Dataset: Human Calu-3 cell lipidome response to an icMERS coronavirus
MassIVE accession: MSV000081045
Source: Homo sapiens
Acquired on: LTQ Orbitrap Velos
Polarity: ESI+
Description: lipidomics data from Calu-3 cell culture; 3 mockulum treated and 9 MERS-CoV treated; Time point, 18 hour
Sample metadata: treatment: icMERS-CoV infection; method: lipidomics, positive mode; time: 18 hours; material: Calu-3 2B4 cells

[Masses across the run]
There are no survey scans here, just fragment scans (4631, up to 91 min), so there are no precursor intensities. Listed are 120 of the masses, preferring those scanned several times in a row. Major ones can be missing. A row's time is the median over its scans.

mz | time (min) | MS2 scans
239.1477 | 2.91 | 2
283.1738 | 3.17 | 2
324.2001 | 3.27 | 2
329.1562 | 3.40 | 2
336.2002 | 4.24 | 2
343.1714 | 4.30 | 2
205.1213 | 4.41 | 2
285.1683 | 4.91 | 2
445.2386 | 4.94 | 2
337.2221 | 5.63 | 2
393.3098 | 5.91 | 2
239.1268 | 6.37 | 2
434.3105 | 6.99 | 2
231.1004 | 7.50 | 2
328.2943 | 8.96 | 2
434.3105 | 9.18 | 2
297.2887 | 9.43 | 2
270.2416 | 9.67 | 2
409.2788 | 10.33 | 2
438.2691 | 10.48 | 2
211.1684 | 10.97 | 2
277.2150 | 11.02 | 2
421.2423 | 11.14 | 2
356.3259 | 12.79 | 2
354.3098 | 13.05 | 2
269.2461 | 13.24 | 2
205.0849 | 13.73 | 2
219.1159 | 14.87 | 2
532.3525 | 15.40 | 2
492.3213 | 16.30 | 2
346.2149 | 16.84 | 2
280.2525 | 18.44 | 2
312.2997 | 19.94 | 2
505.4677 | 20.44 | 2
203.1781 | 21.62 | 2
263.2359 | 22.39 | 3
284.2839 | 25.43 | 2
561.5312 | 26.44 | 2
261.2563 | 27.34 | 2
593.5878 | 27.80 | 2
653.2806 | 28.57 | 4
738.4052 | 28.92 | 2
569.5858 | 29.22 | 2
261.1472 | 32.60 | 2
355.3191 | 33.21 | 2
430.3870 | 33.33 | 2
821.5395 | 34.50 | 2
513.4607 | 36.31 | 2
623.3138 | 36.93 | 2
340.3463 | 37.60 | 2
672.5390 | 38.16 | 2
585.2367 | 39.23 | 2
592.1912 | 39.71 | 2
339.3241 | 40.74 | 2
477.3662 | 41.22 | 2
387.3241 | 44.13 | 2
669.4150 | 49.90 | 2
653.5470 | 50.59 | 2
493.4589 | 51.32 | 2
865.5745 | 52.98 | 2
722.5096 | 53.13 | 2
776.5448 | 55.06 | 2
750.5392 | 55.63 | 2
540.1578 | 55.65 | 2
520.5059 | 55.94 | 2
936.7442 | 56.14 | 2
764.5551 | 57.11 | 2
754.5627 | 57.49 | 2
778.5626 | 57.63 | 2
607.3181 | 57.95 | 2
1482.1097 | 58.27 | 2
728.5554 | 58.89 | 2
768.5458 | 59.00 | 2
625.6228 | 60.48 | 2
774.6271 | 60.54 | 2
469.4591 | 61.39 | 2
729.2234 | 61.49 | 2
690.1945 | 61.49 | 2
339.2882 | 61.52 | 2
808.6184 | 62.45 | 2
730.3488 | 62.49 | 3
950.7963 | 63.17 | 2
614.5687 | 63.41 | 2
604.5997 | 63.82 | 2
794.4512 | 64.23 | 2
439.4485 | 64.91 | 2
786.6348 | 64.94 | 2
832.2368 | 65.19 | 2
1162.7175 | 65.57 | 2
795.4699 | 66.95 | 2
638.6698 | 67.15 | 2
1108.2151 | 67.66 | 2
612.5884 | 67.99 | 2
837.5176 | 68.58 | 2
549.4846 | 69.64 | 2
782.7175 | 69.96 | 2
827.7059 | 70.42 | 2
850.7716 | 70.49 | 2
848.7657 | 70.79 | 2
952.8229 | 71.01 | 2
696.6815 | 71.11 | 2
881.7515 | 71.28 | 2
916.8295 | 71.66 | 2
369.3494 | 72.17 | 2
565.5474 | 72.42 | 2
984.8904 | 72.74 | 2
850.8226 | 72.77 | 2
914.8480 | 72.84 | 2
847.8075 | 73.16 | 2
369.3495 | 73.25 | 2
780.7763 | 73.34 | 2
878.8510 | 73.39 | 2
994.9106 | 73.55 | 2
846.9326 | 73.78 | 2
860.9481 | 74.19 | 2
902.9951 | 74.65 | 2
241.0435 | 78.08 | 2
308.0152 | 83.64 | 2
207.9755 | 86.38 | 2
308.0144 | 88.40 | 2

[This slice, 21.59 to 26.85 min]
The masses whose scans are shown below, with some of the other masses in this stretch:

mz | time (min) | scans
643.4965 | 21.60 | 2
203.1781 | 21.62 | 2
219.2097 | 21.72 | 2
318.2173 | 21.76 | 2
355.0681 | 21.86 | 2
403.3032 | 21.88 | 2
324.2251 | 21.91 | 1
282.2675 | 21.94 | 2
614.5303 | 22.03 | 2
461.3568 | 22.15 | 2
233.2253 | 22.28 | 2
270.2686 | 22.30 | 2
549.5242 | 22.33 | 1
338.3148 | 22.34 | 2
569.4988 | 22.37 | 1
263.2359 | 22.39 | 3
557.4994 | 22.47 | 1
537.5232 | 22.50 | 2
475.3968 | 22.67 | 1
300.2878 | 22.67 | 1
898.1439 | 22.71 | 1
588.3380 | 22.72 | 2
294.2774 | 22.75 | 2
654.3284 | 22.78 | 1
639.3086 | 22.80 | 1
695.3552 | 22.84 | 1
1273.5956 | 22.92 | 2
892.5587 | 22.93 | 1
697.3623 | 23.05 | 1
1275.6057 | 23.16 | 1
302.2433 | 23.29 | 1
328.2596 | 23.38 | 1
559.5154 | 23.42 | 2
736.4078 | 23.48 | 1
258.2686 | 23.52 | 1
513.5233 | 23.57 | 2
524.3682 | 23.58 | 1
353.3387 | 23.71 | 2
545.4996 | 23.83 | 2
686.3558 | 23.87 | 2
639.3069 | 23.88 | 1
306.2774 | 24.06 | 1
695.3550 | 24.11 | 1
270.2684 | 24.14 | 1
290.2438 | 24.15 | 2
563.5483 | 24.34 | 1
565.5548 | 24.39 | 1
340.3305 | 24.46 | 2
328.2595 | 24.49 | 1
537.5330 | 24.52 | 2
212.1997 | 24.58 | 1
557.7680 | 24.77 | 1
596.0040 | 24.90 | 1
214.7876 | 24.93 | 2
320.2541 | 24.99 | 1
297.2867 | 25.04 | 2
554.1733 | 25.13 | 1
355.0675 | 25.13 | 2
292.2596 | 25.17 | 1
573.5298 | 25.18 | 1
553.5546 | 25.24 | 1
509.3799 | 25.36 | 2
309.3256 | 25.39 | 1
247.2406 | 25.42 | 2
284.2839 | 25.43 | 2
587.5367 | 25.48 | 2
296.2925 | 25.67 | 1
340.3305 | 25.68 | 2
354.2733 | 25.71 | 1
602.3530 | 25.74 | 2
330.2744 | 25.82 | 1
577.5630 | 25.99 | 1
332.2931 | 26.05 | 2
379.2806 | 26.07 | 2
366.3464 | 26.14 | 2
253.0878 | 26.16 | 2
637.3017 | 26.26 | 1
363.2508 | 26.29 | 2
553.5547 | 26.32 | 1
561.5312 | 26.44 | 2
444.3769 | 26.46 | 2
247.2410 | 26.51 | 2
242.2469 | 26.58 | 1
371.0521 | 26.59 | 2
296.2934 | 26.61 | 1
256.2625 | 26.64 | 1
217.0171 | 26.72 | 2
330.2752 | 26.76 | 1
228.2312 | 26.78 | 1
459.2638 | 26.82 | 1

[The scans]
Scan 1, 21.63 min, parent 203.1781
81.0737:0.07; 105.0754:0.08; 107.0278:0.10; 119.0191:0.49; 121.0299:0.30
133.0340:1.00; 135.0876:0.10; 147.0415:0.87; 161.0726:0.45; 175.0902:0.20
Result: The ion is C15H23+. This scan alone may not settle the call. Much of the strong signal is not assigned to this ion.

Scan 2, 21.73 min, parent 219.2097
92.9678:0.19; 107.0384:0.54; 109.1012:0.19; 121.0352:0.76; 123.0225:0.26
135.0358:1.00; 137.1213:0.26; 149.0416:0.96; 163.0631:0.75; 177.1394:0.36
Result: The ion is C16H27+. This scan alone may not settle the call. Much of the strong signal is not assigned to this ion.

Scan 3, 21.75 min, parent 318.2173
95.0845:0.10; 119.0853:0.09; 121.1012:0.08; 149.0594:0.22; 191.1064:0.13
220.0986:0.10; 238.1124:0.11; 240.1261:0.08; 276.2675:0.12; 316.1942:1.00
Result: Low-mass fragments fit 121.1012 C9H13+, 119.0853 C9H11+. No confident formula. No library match.

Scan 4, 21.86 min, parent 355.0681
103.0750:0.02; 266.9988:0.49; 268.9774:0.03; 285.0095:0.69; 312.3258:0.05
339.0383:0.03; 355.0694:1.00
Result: Likely siloxane background ion.

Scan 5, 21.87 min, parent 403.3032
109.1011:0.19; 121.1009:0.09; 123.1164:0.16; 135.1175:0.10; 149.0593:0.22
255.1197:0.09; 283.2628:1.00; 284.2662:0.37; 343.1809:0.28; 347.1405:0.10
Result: Tentative composition C22H43O6+. This scan alone may not settle the call.
Peak formulas, by exact mass:
- 109.1011 C8H13+
- 121.1009 C9H13+
- 123.1164 C9H15+
- 135.1175 C10H15+
- 149.0593 C9H9O2+
- 283.2628 C18H35O2+
Structure candidates for C22H42O6 [M+H]+, most likely first:
- Span 40, CCCCCCCCCCCCCCCC(=O)OCC(O)C1OCC(O)C1O 0.12
- 2-[2-(2-hexadecanoyloxyethoxy)ethoxy]acetic acid, CCCCCCCCCCCCCCCC(=O)OCCOCCOCC(=O)O 0.03
- none of these 0.85

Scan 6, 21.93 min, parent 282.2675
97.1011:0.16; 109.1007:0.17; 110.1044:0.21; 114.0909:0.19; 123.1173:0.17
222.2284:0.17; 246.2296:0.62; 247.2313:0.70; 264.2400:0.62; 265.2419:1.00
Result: Neutral losses: NH3 to 265.2419, H2O + NH3 to 247.2313. No confident formula. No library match.

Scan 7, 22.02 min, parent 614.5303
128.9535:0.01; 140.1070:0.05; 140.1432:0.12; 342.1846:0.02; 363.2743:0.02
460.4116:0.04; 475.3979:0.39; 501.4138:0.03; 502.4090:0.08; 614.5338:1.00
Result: Candidate ion formulas, none certain: C36H72NO6+ 0.54; C40H72NOS+ 0.10. If C36H72NO6+: assigned product ions: 502.4090 C28H56NO6+, 501.4138 C29H57O6+, 475.3979 C27H55O6+, 363.2743 C19H39O6+. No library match.

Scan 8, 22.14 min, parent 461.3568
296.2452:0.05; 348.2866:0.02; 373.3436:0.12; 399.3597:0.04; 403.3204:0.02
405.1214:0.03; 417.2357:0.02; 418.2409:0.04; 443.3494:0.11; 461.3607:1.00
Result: Neutral losses: H2O to 443.3494. No confident formula. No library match.

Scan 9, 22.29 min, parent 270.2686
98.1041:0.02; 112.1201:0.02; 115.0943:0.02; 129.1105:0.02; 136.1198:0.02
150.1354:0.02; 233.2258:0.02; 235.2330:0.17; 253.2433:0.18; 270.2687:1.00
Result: Neutral losses: NH3 to 253.2433, H2O + NH3 to 235.2330. No confident formula. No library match.

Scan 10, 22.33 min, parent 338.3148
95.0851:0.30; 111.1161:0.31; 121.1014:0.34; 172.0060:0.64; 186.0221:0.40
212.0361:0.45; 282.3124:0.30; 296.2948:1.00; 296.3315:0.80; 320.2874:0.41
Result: Low-mass fragments fit 121.1014 C9H13+, 111.1161 C8H15+, 95.0851 C7H11+. No confident formula. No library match.

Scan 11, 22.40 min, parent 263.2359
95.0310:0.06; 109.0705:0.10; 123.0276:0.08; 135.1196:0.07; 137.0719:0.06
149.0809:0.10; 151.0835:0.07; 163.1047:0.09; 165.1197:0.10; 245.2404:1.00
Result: The ion is C18H31O+. This scan alone may not settle the call. Much of the strong signal is not assigned to this ion.

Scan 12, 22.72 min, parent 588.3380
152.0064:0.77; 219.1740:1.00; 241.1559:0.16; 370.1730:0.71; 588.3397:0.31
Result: [M+Na]+ of C33H47N3O5, probably CC(C)(C)c1cc(Cn2c(=O)[nH]c(=O)n(Cc3cc(C(C)(C)C)c(O)c(C(C)(C)C)c3)c2=O)cc(C(C)(C)C)c1O. Likely class: Benzene and substituted derivatives.
Peak formulas, by exact mass:
- 152.0064 C3H3N3NaO3+
- 219.1740 C15H23O+ (piece *Cc1cc(C(C)(C)C)c(O)c(C(C)(C)C)c1)
- 241.1559 C15H22NaO+
- 370.1730 C18H25N3NaO4+
- 588.3397 C33H47N3NaO5+ (precursor)
Structure candidates for C33H47N3O5 [M+Na]+, most likely first:
- CC(C)(C)c1cc(Cn2c(=O)[nH]c(=O)n(Cc3cc(C(C)(C)C)c(O)c(C(C)(C)C)c3)c2=O)cc(C(C)(C)C)c1O 0.75
- none of these 0.25

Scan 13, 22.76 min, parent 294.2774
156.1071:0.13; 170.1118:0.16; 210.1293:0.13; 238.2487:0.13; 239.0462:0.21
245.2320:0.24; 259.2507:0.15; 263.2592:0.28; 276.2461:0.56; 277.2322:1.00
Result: The ion is C19H36NO+. This scan alone may not settle the call. Much of the strong signal is not assigned to this ion.

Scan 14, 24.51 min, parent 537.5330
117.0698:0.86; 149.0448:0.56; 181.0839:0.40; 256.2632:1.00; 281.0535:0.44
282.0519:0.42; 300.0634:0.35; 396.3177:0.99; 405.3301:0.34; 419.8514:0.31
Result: Low-mass fragments fit 117.0698 C9H9+. No confident formula. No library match.

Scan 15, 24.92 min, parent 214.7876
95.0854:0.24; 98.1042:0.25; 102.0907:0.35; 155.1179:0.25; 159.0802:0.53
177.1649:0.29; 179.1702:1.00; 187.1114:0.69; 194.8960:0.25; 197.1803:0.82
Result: No confident formula. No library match.

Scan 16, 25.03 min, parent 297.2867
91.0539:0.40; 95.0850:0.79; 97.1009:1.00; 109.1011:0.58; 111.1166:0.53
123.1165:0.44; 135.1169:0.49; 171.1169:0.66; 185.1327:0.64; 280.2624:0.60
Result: Neutral losses: NH3 to 280.2624. Low-mass fragments fit 97.1009 C7H13+, 95.0850 C7H11+, 91.0539 C7H7+. Possible markers: 91.0539 (benzyl or tropylium). No confident formula. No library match.

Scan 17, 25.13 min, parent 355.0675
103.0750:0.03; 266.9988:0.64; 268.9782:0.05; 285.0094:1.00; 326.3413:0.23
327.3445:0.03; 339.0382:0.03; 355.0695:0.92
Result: Likely siloxane background ion.

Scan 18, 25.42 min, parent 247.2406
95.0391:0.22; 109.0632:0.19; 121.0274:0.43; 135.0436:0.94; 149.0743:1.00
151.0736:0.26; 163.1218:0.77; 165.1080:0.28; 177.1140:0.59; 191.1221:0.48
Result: The ion is C18H31+. This scan alone may not settle the call. Much of the strong signal is not assigned to this ion.

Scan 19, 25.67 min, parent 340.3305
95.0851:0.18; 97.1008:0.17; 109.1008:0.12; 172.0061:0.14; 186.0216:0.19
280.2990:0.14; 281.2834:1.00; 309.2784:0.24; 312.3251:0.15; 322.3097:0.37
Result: Low-mass fragments fit 109.1008 C8H13+, 97.1008 C7H13+, 95.0851 C7H11+. No confident formula. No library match.

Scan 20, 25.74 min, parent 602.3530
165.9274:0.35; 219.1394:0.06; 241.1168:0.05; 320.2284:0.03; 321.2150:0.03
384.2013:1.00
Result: [M+Na]+ of C34H49N3O5, probably Cn1c(=O)n(Cc2cc(C(C)(C)C)c(O)c(C(C)(C)C)c2)c(=O)n(Cc2cc(C(C)(C)C)c(O)c(C(C)(C)C)c2)c1=O. Likely class: Benzene and substituted derivatives. This scan alone may not settle the call.
Peak formulas, by exact mass:
- 384.2013 C20H29N2NaO4+•
Structure candidates for C34H49N3O5 [M+Na]+, most likely first:
- Cn1c(=O)n(Cc2cc(C(C)(C)C)c(O)c(C(C)(C)C)c2)c(=O)n(Cc2cc(C(C)(C)C)c(O)c(C(C)(C)C)c2)c1=O 0.73
- none of these 0.27

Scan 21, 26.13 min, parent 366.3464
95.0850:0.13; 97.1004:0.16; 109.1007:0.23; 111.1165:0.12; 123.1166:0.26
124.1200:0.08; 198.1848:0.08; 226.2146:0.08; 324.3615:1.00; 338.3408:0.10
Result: Low-mass fragments fit 123.1166 C9H15+, 111.1165 C8H15+, 109.1007 C8H13+, 95.0850 C7H11+. No confident formula. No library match.

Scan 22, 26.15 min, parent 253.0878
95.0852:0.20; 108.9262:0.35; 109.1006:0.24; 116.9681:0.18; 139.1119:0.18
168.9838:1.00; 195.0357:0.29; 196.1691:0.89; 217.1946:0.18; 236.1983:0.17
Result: Low-mass fragments fit 139.1119 C9H15O+, 109.1006 C8H13+, 95.0852 C7H11+. No confident formula. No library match.

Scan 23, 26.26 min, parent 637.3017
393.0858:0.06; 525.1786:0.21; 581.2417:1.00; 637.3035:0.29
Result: Neutral losses: C4H8 to 581.2417. Candidate ion formulas, none certain: C27H50NaO15+ 0.66. If right, neutral C27H50O15, [M+Na]+. If C27H50NaO15+: peaks explained: 581.2417 C23H42NaO15+, 525.1786 C19H34NaO15+, 393.0858 C11H21O15+. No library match.

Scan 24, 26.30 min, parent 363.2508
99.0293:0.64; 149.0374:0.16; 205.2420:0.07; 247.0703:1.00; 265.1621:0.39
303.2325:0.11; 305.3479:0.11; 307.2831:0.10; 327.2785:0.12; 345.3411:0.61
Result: Tentative composition C22H35O4+. Much of the strong signal is not assigned to this ion.

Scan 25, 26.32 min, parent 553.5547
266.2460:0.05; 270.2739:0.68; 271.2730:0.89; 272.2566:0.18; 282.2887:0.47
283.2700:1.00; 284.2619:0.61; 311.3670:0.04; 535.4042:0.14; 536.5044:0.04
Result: Tentative composition C35H71N2O2+. The selected precursor is its M+2 isotope peak.

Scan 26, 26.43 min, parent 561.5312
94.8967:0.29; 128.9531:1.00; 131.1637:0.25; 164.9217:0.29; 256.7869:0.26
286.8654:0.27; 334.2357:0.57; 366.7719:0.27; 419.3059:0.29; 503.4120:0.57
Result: Tentative composition C34H70N2NaO2+. This ion alone may not settle the call.

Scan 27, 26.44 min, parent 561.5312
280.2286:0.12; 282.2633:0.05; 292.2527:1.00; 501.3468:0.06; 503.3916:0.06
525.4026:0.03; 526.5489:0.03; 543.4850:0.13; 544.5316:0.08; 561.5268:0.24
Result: Tentative composition C34H70N2NaO2+. This ion alone may not settle the call.

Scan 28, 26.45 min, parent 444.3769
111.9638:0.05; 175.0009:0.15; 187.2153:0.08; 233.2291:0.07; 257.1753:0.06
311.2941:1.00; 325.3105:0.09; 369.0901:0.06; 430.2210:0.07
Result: Candidate ion formulas, none certain: C24H50N3O4+ 0.41. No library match.

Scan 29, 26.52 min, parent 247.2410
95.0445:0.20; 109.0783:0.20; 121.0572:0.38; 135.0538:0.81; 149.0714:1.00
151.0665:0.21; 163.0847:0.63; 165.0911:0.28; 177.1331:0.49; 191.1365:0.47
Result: The ion is C18H31+. This scan alone may not settle the call. Much of the strong signal is not assigned to this ion.

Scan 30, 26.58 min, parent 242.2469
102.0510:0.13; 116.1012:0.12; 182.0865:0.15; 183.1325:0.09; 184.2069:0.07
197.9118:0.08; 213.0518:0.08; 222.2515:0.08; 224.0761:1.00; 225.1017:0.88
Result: Tentative composition C15H32NO+. This scan alone may not settle the call. Much of the strong signal is not assigned to this ion.

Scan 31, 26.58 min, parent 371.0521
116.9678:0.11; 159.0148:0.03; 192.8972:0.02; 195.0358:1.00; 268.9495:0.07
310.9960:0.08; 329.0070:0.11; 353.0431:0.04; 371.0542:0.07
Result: Likely metal adduct ion.

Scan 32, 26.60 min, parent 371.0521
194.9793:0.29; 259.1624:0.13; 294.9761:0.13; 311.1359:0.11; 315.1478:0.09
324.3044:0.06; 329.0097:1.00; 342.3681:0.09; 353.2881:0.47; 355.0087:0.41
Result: Likely metal adduct ion. This scan alone may not settle the call.

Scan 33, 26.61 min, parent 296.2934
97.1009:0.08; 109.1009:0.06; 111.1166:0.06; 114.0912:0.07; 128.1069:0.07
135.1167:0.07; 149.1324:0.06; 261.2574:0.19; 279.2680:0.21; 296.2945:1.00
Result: Likely the lipid FA 19:1 amide (C19H37NO, [M+H]+).
Peak formulas, by exact mass:
- 97.1009 C7H13+
- 109.1009 C8H13+
- 111.1166 C8H15+
- 114.0912 C6H12NO+
- 128.1069 C7H14NO+
- 135.1167 C10H15+
- 149.1324 C11H17+
- 261.2574 C19H33+ (loss of H2O + NH3)
- 279.2680 C19H35O+ (loss of NH3)
- 296.2945 C19H38NO+ (precursor)

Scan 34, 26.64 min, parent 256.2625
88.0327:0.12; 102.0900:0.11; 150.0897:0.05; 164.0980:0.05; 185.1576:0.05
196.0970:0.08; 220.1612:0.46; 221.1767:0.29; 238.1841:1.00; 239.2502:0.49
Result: Tentative composition C16H34NO+. This scan alone may not settle the call. Much of the strong signal is not assigned to this ion.

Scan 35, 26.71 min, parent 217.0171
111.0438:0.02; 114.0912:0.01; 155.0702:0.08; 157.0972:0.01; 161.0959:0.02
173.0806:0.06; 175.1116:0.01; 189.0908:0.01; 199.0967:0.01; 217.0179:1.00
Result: Low-mass fragments fit 111.0438 C6H7O2+. No confident formula. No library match.

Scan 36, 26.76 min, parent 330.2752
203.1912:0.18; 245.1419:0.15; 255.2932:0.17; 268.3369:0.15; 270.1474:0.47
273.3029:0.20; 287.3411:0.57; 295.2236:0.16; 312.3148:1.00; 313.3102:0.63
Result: The ion is C20H37NNaO+. This ion alone may not settle the call.

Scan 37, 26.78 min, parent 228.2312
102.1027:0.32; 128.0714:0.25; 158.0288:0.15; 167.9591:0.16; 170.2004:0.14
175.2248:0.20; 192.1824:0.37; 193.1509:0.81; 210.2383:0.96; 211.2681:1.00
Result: No confident formula. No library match.

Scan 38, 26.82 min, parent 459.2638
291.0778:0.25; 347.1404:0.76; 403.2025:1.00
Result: Tentative composition C27H40O4P+.
Peak formulas, by exact mass:
- 291.0778 C15H16O4P+
- 347.1404 C19H24O4P+
- 403.2025 C23H32O4P+ (loss of C4H8)

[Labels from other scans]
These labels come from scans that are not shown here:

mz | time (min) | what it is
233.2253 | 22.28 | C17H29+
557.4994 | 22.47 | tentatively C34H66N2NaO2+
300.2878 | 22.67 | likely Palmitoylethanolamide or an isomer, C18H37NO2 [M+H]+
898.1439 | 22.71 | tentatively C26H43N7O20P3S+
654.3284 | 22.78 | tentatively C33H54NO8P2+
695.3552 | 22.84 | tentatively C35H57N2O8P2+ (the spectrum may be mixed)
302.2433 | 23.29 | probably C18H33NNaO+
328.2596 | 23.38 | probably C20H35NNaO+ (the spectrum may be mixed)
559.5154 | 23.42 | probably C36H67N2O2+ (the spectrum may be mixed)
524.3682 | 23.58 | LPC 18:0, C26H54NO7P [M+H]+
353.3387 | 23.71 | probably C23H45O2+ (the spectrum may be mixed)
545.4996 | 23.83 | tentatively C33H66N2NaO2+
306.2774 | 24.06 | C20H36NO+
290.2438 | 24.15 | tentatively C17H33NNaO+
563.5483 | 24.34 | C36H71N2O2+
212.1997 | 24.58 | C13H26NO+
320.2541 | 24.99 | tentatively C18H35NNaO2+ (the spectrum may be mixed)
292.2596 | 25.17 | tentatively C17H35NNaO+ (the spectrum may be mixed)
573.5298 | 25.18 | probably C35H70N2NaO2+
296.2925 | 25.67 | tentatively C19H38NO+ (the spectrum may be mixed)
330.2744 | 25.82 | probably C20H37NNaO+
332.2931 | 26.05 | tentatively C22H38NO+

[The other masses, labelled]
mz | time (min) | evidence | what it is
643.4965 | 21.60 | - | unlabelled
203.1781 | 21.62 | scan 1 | probably C15H23+ (the spectrum may be mixed)
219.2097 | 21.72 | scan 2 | probably C16H27+ (the spectrum may be mixed)
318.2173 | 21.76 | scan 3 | unlabelled
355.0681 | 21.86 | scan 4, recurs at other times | probably a siloxane background ion (perhaps background, or a peak's tail)
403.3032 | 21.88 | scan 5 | tentatively C22H43O6+
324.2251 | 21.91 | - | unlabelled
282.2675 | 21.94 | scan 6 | unlabelled
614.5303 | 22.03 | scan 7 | unlabelled
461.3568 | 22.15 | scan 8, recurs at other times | unlabelled (perhaps background, or a peak's tail)
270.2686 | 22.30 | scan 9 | unlabelled
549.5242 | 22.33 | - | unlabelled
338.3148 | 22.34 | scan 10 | unlabelled
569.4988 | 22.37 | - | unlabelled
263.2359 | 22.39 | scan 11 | probably C18H31O+ (the spectrum may be mixed)
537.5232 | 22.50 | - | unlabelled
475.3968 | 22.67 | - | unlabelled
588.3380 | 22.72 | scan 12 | likely CC(C)(C)c1cc(Cn2c(=O)[nH]c(=O)n(Cc3cc(C(C)(C)C)c(O)c(C(C)(C)C)c3)c2=O)cc(C(C)(C)C)c1O, C33H47N3O5 [M+Na]+, usually a lab contaminant
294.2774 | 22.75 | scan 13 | probably C19H36NO+ (the spectrum may be mixed)
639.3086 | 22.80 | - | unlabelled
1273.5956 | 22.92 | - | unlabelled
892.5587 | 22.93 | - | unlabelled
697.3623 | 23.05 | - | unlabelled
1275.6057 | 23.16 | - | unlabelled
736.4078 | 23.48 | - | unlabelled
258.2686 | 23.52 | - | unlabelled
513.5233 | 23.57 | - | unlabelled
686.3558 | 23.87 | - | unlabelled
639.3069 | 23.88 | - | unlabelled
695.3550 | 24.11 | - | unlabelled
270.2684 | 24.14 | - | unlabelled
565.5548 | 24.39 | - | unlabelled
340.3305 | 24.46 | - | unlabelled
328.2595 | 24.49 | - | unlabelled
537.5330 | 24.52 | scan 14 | unlabelled
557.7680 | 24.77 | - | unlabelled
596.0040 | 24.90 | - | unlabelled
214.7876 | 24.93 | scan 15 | unlabelled
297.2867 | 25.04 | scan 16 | unlabelled
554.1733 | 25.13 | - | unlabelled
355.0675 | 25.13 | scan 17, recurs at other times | probably a siloxane background ion (perhaps background, or a peak's tail)
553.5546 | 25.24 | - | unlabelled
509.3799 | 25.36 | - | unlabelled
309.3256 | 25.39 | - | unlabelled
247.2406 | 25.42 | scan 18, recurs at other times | probably C18H31+ (the spectrum may be mixed) (perhaps background, or a peak's tail)
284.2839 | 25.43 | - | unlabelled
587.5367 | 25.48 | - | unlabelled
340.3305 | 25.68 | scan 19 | unlabelled
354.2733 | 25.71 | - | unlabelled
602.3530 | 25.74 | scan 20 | likely Cn1c(=O)n(Cc2cc(C(C)(C)C)c(O)c(C(C)(C)C)c2)c(=O)n(Cc2cc(C(C)(C)C)c(O)c(C(C)(C)C)c2)c1=O, C34H49N3O5 [M+Na]+, usually a lab contaminant
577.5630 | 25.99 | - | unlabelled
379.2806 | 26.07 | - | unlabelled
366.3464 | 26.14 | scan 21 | unlabelled
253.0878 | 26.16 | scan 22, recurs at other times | unlabelled (perhaps background, or a peak's tail)
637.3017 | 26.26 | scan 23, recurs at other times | unlabelled (perhaps background, or a peak's tail)
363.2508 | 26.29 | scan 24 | tentatively C22H35O4+ (the spectrum may be mixed)
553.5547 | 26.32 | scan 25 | perhaps an isotope peak of C35H71N2O2+
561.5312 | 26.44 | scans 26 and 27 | tentatively C34H70N2NaO2+
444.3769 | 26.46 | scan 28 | unlabelled
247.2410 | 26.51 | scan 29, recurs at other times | probably C18H31+ (the spectrum may be mixed) (perhaps background, or a peak's tail)
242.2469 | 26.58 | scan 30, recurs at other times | tentatively C15H32NO+ (the spectrum may be mixed) (perhaps background, or a peak's tail)
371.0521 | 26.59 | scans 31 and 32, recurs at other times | probably a metal adduct ion (perhaps background, or a peak's tail)
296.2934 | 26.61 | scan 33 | likely FA 19:1 amide, C19H37NO [M+H]+, usually a lab contaminant
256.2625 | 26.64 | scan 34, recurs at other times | tentatively C16H34NO+ (the spectrum may be mixed) (perhaps background, or a peak's tail)
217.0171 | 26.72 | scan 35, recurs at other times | unlabelled (perhaps background, or a peak's tail)
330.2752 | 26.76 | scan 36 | probably C20H37NNaO+
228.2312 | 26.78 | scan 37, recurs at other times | unlabelled (perhaps background, or a peak's tail)
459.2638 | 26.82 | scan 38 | tentatively C27H40O4P+